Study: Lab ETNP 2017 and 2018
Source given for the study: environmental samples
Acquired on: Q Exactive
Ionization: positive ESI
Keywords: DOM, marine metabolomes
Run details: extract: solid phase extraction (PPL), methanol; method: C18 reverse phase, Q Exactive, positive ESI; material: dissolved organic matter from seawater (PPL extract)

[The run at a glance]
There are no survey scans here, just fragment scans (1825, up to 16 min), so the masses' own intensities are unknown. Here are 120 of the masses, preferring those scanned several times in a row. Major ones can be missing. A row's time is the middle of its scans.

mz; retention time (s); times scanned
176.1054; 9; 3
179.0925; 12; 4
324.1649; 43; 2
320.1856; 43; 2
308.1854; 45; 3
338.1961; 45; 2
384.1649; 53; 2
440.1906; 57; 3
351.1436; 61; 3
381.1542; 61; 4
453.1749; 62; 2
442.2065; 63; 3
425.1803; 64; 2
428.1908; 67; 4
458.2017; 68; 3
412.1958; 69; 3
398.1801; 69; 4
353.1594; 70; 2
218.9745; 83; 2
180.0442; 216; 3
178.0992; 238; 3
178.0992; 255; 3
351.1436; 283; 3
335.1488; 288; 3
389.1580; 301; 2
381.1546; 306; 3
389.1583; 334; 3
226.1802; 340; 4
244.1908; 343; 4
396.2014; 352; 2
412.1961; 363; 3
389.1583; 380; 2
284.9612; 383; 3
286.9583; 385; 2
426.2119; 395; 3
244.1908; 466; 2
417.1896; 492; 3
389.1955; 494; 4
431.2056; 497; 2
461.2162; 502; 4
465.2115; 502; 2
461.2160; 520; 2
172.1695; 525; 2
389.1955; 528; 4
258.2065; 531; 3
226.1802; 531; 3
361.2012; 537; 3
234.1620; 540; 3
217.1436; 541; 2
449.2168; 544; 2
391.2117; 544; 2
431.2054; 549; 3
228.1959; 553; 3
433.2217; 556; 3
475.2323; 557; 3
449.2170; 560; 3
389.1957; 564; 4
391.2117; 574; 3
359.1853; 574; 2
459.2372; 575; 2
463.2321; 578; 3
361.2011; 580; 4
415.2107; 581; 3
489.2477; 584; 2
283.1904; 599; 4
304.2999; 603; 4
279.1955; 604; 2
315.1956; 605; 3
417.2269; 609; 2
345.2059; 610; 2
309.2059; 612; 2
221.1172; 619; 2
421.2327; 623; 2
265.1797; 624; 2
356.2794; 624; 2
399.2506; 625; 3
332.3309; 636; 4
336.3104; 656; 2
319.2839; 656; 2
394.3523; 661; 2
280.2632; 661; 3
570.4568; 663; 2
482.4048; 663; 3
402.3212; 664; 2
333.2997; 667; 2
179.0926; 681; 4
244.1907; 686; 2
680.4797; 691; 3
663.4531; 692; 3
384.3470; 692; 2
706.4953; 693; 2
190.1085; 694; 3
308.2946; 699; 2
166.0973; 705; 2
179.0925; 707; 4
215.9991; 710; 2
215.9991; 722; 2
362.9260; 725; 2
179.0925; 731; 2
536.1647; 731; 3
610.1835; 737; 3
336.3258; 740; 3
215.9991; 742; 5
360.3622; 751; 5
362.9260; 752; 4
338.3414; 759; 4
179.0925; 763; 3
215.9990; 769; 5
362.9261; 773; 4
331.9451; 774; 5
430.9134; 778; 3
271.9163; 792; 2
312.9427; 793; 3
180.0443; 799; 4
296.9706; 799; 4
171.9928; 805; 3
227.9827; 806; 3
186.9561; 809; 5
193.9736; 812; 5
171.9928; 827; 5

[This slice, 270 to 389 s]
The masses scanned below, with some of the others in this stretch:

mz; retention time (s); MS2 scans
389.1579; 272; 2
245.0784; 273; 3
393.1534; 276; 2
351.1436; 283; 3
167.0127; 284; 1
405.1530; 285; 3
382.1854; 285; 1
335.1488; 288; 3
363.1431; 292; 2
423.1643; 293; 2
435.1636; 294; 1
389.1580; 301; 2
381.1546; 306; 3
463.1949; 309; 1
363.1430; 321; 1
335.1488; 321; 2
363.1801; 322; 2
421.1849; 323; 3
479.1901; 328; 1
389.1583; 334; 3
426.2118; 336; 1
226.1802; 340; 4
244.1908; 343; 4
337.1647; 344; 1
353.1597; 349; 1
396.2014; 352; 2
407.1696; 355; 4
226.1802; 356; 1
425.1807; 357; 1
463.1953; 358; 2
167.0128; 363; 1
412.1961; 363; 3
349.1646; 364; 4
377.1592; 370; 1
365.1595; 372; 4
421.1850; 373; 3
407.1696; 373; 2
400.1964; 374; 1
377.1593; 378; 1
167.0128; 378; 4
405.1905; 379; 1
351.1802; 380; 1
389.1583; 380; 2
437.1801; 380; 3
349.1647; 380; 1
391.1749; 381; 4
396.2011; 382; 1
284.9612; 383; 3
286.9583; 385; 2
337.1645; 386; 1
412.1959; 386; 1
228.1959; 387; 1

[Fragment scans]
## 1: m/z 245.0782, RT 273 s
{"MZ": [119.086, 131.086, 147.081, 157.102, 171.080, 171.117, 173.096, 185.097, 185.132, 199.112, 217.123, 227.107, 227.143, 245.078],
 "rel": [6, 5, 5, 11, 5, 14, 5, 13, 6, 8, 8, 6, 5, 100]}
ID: Composition C12H14NaO4+; not identified further. This ion alone may not settle the call.

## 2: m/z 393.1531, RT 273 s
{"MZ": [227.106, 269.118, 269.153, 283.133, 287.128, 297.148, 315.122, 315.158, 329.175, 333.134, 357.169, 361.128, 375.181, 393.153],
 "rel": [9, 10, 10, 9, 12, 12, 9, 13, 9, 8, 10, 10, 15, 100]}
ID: Likely formula C20H24O8 ([M+H]+, ion C20H25O8+). (p = 0.84).
Peak assignments:
- 227.106 C15H15O2+
- 269.118 C17H17O3+
- 269.153 C18H21O2+
- 283.133 C18H19O3+
- 287.128 C17H19O4+
- 297.148 C19H21O3+
- 315.122 C18H19O5+
- 315.158 C19H23O4+
- 333.134 C18H21O6+
- 361.128 C19H21O7+
- 393.153 C20H25O8+ (precursor)

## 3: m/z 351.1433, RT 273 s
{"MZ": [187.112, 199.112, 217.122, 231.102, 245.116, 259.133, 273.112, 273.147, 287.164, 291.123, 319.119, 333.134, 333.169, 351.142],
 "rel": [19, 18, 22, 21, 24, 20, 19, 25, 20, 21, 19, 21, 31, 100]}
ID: Tentative composition C18H23O7+. (p = 0.75).
Peak assignments:
- 187.112 C13H15O+
- 199.112 C14H15O+
- 217.122 C14H17O2+
- 231.102 C14H15O3+
- 245.116 C15H17O3+
- 259.133 C16H19O3+
- 273.112 C16H17O4+
- 291.123 C16H19O5+
- 319.119 C17H19O6+
- 333.134 C18H21O6+
- 351.142 C18H23O7+ (precursor)

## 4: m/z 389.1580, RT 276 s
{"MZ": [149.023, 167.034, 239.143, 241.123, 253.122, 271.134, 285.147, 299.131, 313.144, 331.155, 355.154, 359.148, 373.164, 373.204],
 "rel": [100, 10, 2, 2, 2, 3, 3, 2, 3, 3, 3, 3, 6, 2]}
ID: Candidate ion formulas, none certain: C21H25O7+ 0.16.

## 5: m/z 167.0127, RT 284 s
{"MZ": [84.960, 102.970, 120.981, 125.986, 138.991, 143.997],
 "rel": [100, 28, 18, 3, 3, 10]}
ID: Reads as inorganic or metal-containing ion. (p = 0.80)

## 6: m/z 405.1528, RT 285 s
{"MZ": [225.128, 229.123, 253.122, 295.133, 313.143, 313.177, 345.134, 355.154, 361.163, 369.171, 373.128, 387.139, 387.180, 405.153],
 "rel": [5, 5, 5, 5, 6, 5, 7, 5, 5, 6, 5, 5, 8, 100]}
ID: Tentative composition C21H25O8+. This scan alone may not settle the call. (p = 0.75).
Peak assignments:
- 225.128 C16H17O+
- 229.123 C15H17O2+
- 253.122 C17H17O2+
- 295.133 C19H19O3+
- 313.143 C19H21O4+
- 345.134 C19H21O6+
- 373.128 C20H21O7+
- 405.153 C21H25O8+ (precursor)

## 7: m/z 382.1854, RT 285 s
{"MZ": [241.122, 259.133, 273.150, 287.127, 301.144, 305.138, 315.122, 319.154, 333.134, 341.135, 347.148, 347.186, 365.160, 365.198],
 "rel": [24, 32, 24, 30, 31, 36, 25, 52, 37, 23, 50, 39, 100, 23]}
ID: Likely formula C19H24O7 ([M+NH4]+, ion C19H28NO7+). (p = 0.91).
Peak assignments:
- 241.122 C16H17O2+
- 259.133 C16H19O3+
- 287.127 C17H19O4+
- 301.144 C18H21O4+
- 305.138 C17H21O5+
- 315.122 C18H19O5+
- 319.154 C18H23O5+
- 333.134 C18H21O6+
- 347.148 C19H23O6+
- 365.160 C19H25O7+

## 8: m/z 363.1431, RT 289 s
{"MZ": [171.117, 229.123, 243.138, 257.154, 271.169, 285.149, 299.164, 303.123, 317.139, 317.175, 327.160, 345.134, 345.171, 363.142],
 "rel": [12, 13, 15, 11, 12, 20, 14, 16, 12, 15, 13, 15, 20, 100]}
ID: Likely formula C19H22O7 ([M+H]+, ion C19H23O7+). (p = 0.82).
Peak assignments:
- 171.117 C13H15+
- 229.123 C15H17O2+
- 243.138 C16H19O2+
- 257.154 C17H21O2+
- 285.149 C18H21O3+
- 303.123 C17H19O5+
- 317.139 C18H21O5+
- 345.134 C19H21O6+
- 363.142 C19H23O7+ (precursor)

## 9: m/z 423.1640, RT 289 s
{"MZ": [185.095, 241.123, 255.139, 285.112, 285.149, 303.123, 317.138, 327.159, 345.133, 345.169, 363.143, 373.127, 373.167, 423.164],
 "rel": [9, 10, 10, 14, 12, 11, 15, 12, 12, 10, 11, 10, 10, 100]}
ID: Tentative composition C21H27O9+. (p = 0.81).
Peak assignments:
- 185.095 C13H13O+
- 241.123 C16H17O2+
- 285.112 C17H17O4+
- 285.149 C18H21O3+
- 303.123 C17H19O5+
- 317.138 C18H21O5+
- 327.159 C20H23O4+
- 345.133 C19H21O6+
- 345.169 C20H25O5+
- 363.143 C19H23O7+
- 373.127 C20H21O7+
- 423.164 C21H27O9+ (precursor)

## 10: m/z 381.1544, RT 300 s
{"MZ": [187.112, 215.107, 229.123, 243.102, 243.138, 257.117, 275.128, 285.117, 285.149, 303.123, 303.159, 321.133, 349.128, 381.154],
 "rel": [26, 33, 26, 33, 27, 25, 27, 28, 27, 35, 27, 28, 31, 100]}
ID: Likely formula C19H24O8 ([M+H]+, ion C19H25O8+). (p = 0.92).
Peak assignments:
- 187.112 C13H15O+
- 215.107 C14H15O2+
- 229.123 C15H17O2+
- 243.102 C15H15O3+
- 243.138 C16H19O2+
- 257.117 C16H17O3+
- 275.128 C16H19O4+
- 285.149 C18H21O3+
- 303.123 C17H19O5+
- 303.159 C18H23O4+
- 321.133 C17H21O6+
- 349.128 C18H21O7+
- 381.154 C19H25O8+ (precursor)

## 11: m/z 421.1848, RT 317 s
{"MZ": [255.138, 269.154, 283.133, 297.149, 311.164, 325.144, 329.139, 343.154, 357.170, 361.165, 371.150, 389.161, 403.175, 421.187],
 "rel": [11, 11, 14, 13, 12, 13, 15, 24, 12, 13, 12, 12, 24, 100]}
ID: Likely formula C22H28O8 ([M+H]+, ion C22H29O8+). (p = 0.83).
Peak assignments:
- 255.138 C17H19O2+
- 269.154 C18H21O2+
- 283.133 C18H19O3+
- 297.149 C19H21O3+
- 311.164 C20H23O3+
- 325.144 C20H21O4+
- 329.139 C19H21O5+
- 343.154 C20H23O5+
- 357.170 C21H25O5+
- 361.165 C20H25O6+
- 371.150 C21H23O6+
- 403.175 C22H27O7+
- 421.187 C22H29O8+ (precursor)

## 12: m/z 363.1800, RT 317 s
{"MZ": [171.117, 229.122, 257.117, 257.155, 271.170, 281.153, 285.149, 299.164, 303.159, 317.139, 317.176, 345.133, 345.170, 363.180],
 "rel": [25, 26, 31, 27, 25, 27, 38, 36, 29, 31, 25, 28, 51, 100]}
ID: Composition C20H27O6+; not identified further. (p = 1.00).
Peak assignments:
- 171.117 C13H15+
- 229.122 C15H17O2+
- 257.117 C16H17O3+
- 257.155 C17H21O2+
- 271.170 C18H23O2+
- 281.153 C19H21O2+
- 285.149 C18H21O3+
- 299.164 C19H23O3+
- 303.159 C18H23O4+
- 317.139 C18H21O5+
- 317.176 C19H25O4+
- 345.170 C20H25O5+
- 363.180 C20H27O6+ (precursor)

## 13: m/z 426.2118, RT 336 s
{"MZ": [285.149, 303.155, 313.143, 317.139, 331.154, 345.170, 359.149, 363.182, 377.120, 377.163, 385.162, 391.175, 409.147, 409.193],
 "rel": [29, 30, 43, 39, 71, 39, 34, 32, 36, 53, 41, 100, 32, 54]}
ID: Likely formula C21H28O8 ([M+NH4]+, ion C21H32NO8+). (p = 0.96).
Peak assignments:
- 285.149 C18H21O3+
- 313.143 C19H21O4+
- 317.139 C18H21O5+
- 331.154 C19H23O5+
- 345.170 C20H25O5+
- 359.149 C20H23O6+
- 391.175 C21H27O7+

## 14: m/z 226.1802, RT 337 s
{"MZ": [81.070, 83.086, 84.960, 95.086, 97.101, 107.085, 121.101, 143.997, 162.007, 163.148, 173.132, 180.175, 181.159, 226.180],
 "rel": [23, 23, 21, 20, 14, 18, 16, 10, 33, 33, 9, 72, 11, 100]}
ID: Composition C13H24NO2+; not identified further. (p = 1.00).
Candidates, with the chance of each:
- 13-amino-13-oxotridecanoic acid, NC(=O)CCCCCCCCCCCC(=O)O as [M+H-H2O]+ (in silico) 0.07
- 12-cyanododecanoic acid, N#CCCCCCCCCCCCC(=O)O as [M+H]+ 0.04
- none of these 0.89
Peak assignments:
- 81.070 C6H9+
- 83.086 C6H11+
- 95.086 C7H11+
- 97.101 C7H13+
- 107.085 C8H11+
- 121.101 C9H13+
- 163.148 C12H19+
- 173.132 C13H17+
- 180.175 C12H22N+
- 181.159 C12H21O+
- 226.180 C13H24NO2+ (precursor)

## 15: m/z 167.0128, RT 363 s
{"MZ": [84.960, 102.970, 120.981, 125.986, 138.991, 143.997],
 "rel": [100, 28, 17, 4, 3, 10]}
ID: Reads as inorganic or metal-containing ion. (p = 0.80)

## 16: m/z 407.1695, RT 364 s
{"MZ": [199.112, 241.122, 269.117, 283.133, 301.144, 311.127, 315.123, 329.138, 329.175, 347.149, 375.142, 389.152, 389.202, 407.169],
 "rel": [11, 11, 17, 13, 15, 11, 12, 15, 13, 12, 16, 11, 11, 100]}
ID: Likely formula C21H26O8 ([M+H]+, ion C21H27O8+). (p = 0.88).
Peak assignments:
- 199.112 C14H15O+
- 241.122 C16H17O2+
- 269.117 C17H17O3+
- 283.133 C18H19O3+
- 301.144 C18H21O4+
- 311.127 C19H19O4+
- 315.123 C18H19O5+
- 329.138 C19H21O5+
- 329.175 C20H25O4+
- 347.149 C19H23O6+
- 407.169 C21H27O8+ (precursor)

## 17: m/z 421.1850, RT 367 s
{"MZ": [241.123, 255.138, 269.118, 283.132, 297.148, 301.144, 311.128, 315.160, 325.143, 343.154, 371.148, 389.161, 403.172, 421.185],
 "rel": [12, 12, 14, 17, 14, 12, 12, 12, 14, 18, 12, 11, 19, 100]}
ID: Likely formula C22H28O8 ([M+H]+, ion C22H29O8+). (p = 0.88).
Peak assignments:
- 241.123 C16H17O2+
- 255.138 C17H19O2+
- 269.118 C17H17O3+
- 283.132 C18H19O3+
- 297.148 C19H21O3+
- 301.144 C18H21O4+
- 311.128 C19H19O4+
- 315.160 C19H23O4+
- 325.143 C20H21O4+
- 343.154 C20H23O5+
- 371.148 C21H23O6+
- 389.161 C21H25O7+
- 421.185 C22H29O8+ (precursor)

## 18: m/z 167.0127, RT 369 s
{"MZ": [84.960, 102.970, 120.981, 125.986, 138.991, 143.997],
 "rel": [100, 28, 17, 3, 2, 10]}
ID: Reads as inorganic or metal-containing ion. (p = 0.80)

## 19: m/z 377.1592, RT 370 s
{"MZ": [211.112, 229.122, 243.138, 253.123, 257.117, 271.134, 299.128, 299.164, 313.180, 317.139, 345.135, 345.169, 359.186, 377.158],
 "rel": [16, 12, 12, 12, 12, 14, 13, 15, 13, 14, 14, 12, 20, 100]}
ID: Composition C20H25O7+; not identified further. (p = 0.91).
Peak assignments:
- 211.112 C15H15O+
- 229.122 C15H17O2+
- 243.138 C16H19O2+
- 253.123 C17H17O2+
- 257.117 C16H17O3+
- 271.134 C17H19O3+
- 299.128 C18H19O4+
- 299.164 C19H23O3+
- 317.139 C18H21O5+
- 377.158 C20H25O7+ (precursor)

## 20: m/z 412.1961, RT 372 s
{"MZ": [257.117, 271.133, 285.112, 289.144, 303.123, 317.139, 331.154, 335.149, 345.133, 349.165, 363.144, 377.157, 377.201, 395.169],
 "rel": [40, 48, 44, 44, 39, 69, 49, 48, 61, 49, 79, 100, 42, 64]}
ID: Likely formula C20H26O8 ([M+NH4]+, ion C20H30NO8+). (p = 0.98).
Peak assignments:
- 271.133 C17H19O3+
- 285.112 C17H17O4+
- 289.144 C17H21O4+
- 303.123 C17H19O5+
- 317.139 C18H21O5+
- 331.154 C19H23O5+
- 335.149 C18H23O6+
- 345.133 C19H21O6+
- 349.165 C19H25O6+
- 363.144 C19H23O7+
- 395.169 C20H27O8+

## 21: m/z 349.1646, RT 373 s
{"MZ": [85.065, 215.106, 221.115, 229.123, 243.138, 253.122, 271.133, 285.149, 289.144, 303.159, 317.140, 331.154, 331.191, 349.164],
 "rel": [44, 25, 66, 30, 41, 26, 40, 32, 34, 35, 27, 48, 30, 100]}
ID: Composition C19H25O6+; not identified further. (p = 1.00).
Peak assignments:
- 85.065 C5H9O+
- 215.106 C14H15O2+
- 229.123 C15H17O2+
- 243.138 C16H19O2+
- 253.122 C17H17O2+
- 271.133 C17H19O3+
- 285.149 C18H21O3+
- 289.144 C17H21O4+
- 303.159 C18H23O4+
- 331.154 C19H23O5+
- 349.164 C19H25O6+ (precursor)

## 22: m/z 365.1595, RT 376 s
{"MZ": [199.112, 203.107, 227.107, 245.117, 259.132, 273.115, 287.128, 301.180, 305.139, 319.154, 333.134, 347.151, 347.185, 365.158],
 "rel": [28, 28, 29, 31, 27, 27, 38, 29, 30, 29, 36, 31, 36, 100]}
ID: Likely formula C19H24O7 ([M+H]+, ion C19H25O7+). (p = 0.74).
Peak assignments:
- 199.112 C14H15O+
- 203.107 C13H15O2+
- 227.107 C15H15O2+
- 245.117 C15H17O3+
- 259.132 C16H19O3+
- 287.128 C17H19O4+
- 305.139 C17H21O5+
- 319.154 C18H23O5+
- 333.134 C18H21O6+
- 365.158 C19H25O7+ (precursor)

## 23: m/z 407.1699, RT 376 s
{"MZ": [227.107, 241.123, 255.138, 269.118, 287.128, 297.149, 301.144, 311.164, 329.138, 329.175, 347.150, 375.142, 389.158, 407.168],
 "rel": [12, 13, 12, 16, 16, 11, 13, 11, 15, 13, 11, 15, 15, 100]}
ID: [M+H]+ of C21H26O8; a weak lead is Ailantinol A, COC(=O)C(C)C1CC(=O)OC2CC3C(C)=CC(=O)C(O)C3(C)C3C(=O)OCC213 or something close to it. (p = 0.50).
Peak assignments:
- 227.107 C15H15O2+
- 241.123 C16H17O2+
- 255.138 C17H19O2+
- 269.118 C17H17O3+
- 287.128 C17H19O4+
- 297.149 C19H21O3+
- 301.144 C18H21O4+
- 311.164 C20H23O3+
- 329.138 C19H21O5+
- 329.175 C20H25O4+
- 347.150 C19H23O6+
- 375.142 C20H23O7+
- 389.158 C21H25O7+
- 407.168 C21H27O8+ (precursor)

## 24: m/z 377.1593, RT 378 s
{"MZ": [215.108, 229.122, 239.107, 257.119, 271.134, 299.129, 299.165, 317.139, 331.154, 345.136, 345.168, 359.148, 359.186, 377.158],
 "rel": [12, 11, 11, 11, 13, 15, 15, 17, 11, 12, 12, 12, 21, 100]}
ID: Composition C20H25O7+; not identified further. (p = 1.00).
Peak assignments:
- 215.108 C14H15O2+
- 229.122 C15H17O2+
- 239.107 C16H15O2+
- 271.134 C17H19O3+
- 299.129 C18H19O4+
- 299.165 C19H23O3+
- 317.139 C18H21O5+
- 331.154 C19H23O5+
- 359.148 C20H23O6+
- 377.158 C20H25O7+ (precursor)

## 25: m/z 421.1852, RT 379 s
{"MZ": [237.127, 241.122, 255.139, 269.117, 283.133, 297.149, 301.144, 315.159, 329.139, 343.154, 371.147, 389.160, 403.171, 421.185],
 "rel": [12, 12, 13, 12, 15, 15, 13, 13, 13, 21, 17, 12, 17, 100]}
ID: Likely formula C22H28O8 ([M+H]+, ion C22H29O8+). (p = 0.83).
Peak assignments:
- 237.127 C17H17O+
- 241.122 C16H17O2+
- 255.139 C17H19O2+
- 269.117 C17H17O3+
- 283.133 C18H19O3+
- 297.149 C19H21O3+
- 301.144 C18H21O4+
- 315.159 C19H23O4+
- 329.139 C19H21O5+
- 343.154 C20H23O5+
- 389.160 C21H25O7+
- 421.185 C22H29O8+ (precursor)

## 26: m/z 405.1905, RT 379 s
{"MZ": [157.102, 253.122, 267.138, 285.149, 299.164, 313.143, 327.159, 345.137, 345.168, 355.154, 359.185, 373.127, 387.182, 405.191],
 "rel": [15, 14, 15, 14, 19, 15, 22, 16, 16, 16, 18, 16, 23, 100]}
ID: Likely formula C22H28O7 ([M+H]+, ion C22H29O7+). (p = 0.83). Class: Prenol lipids.
Peak assignments:
- 157.102 C12H13+
- 253.122 C17H17O2+
- 267.138 C18H19O2+
- 285.149 C18H21O3+
- 299.164 C19H23O3+
- 313.143 C19H21O4+
- 327.159 C20H23O4+
- 355.154 C21H23O5+
- 359.185 C21H27O5+
- 405.191 C22H29O7+ (precursor)

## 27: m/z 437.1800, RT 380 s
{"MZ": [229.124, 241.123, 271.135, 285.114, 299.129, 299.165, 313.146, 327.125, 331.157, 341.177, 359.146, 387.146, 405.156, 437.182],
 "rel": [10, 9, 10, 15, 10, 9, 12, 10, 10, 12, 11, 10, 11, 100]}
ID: Composition C22H29O9+; not identified further. This scan alone may not settle the call.

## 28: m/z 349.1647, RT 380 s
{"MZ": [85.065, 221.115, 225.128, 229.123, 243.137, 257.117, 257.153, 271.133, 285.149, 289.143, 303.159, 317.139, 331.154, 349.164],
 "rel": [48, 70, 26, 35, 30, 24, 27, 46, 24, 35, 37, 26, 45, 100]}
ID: Composition C19H25O6+; not identified further. (p = 1.00).
Peak assignments:
- 85.065 C5H9O+
- 225.128 C16H17O+
- 229.123 C15H17O2+
- 243.137 C16H19O2+
- 257.117 C16H17O3+
- 257.153 C17H21O2+
- 271.133 C17H19O3+
- 285.149 C18H21O3+
- 289.143 C17H21O4+
- 303.159 C18H23O4+
- 317.139 C18H21O5+
- 331.154 C19H23O5+
- 349.164 C19H25O6+ (precursor)

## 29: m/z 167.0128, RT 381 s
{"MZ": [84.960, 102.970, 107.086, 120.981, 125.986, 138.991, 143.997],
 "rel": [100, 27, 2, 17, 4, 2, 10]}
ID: Reads as inorganic or metal-containing ion. (p = 0.80)

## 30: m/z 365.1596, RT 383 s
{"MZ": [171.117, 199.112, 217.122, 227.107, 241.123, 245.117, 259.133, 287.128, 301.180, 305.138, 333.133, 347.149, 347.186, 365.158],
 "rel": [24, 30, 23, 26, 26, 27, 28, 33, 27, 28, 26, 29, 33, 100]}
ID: Composition C19H25O7+; not identified further. (p = 0.95).
Peak assignments:
- 171.117 C13H15+
- 199.112 C14H15O+
- 217.122 C14H17O2+
- 227.107 C15H15O2+
- 241.123 C16H17O2+
- 245.117 C15H17O3+
- 259.133 C16H19O3+
- 287.128 C17H19O4+
- 305.138 C17H21O5+
- 333.133 C18H21O6+
- 347.149 C19H23O6+
- 365.158 C19H25O7+ (precursor)

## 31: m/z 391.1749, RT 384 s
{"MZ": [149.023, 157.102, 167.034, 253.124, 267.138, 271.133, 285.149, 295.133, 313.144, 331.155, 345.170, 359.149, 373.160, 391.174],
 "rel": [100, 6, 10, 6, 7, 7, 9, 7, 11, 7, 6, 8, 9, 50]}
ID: Likely formula C21H26O7 ([M+H]+, ion C21H27O7+). (p = 0.74).
Candidates for C21H26O7 [M+H]+, with the chance of each:
- Salvinorin B, COC(=O)C1CC(O)C(=O)C2C1(C)CCC1C(=O)OC(c3ccoc3)CC12C 0.24
- C=C1CC23CC1(O)CCC2C12C=COC(O1)C(C)(C(=O)OC)C2C3C(=O)OC 0.10
- CCOC(=O)C1CC(O)CC2C1C1CC3(OC(c4ccoc4)CC23C)C(=O)O1 0.06
- none of these 0.60
Peak assignments:
- 149.023 C8H5O3+
- 157.102 C12H13+
- 167.034 C8H7O4+
- 267.138 C18H19O2+
- 271.133 C17H19O3+
- 285.149 C18H21O3+
- 295.133 C19H19O3+
- 313.144 C19H21O4+
- 331.155 C19H23O5+
- 345.170 C20H25O5+
- 359.149 C20H23O6+
- 391.174 C21H27O7+ (precursor)

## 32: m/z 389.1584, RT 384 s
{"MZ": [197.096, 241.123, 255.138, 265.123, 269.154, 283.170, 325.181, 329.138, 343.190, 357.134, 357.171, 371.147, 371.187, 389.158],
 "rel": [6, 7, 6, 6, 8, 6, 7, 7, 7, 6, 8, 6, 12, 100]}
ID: Tentative composition C21H25O7+. (p = 0.78).
Peak assignments:
- 197.096 C14H13O+
- 241.123 C16H17O2+
- 255.138 C17H19O2+
- 265.123 C18H17O2+
- 269.154 C18H21O2+
- 329.138 C19H21O5+
- 357.134 C20H21O6+
- 371.147 C21H23O6+
- 389.158 C21H25O7+ (precursor)

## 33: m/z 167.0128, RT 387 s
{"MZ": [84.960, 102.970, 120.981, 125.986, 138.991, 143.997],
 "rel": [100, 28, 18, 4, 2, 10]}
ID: Reads as inorganic or metal-containing ion. (p = 0.80)

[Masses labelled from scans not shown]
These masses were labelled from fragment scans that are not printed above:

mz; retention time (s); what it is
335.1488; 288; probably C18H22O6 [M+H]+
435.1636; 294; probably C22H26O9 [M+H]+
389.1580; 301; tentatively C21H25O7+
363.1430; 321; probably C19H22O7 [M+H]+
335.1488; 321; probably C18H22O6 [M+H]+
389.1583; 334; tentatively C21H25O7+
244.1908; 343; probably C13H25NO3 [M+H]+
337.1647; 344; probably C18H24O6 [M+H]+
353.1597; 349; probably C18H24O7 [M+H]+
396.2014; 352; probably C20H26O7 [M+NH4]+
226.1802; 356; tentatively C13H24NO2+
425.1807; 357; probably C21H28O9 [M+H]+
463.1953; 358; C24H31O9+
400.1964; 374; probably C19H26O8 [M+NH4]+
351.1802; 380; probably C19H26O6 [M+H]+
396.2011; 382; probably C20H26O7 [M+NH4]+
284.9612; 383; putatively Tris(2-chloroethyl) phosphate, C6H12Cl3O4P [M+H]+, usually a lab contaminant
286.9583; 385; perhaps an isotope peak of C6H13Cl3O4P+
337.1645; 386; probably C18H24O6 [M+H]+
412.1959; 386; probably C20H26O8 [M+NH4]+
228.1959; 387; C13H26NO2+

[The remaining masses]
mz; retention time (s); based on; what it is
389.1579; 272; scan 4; unlabelled
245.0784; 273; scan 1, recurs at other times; probably C12H14NaO4+ (perhaps background, or a peak's tail)
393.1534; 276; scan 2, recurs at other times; probably C20H24O8 [M+H]+ (perhaps background, or a peak's tail)
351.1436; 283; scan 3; tentatively C18H23O7+
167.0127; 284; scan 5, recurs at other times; probably an inorganic or metal-containing ion (perhaps background, or a peak's tail)
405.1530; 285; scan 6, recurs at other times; tentatively C21H25O8+ (perhaps background, or a peak's tail)
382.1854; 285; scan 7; probably C19H24O7 [M+NH4]+
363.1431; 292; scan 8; probably C19H22O7 [M+H]+
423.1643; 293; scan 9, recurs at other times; tentatively C21H27O9+ (perhaps background, or a peak's tail)
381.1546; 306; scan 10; probably C19H24O8 [M+H]+
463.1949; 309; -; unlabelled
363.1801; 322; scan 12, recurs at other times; C20H27O6+ (perhaps background, or a peak's tail)
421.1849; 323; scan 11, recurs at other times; probably C22H28O8 [M+H]+ (perhaps background, or a peak's tail)
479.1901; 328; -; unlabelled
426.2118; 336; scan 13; probably C21H28O8 [M+NH4]+
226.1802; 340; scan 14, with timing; probably [M+H-H2O]+ of the molecule that gives 244.1908 (C13H25NO3)
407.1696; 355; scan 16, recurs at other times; probably C21H26O8 [M+H]+ (perhaps background, or a peak's tail)
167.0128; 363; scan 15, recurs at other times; probably an inorganic or metal-containing ion (perhaps background, or a peak's tail)
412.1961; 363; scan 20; probably C20H26O8 [M+NH4]+
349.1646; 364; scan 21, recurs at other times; C19H25O6+ (perhaps background, or a peak's tail)
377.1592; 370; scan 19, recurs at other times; C20H25O7+ (perhaps background, or a peak's tail)
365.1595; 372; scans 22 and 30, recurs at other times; probably C19H24O7 [M+H]+ (perhaps background, or a peak's tail)
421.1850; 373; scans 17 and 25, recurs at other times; probably C22H28O8 [M+H]+ (perhaps background, or a peak's tail)
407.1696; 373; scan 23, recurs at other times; tentatively Ailantinol A or an isomer, C21H26O8 [M+H]+ (perhaps background, or a peak's tail)
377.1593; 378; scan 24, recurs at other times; C20H25O7+ (perhaps background, or a peak's tail)
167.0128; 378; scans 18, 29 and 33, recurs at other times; probably an inorganic or metal-containing ion (perhaps background, or a peak's tail)
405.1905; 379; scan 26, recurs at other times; probably C22H28O7 [M+H]+ (perhaps background, or a peak's tail)
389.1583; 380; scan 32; tentatively C21H25O7+
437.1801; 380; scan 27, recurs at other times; probably C22H29O9+ (perhaps background, or a peak's tail)
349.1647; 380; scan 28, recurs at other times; C19H25O6+ (perhaps background, or a peak's tail)
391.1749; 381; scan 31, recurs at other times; probably C21H26O7 [M+H]+ (perhaps background, or a peak's tail)

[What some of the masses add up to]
- At 343 s, 2 masses probably come from one molecule, C13H25NO3: 244.1908 [M+H]+ and 226.1802 [M+H-H2O]+.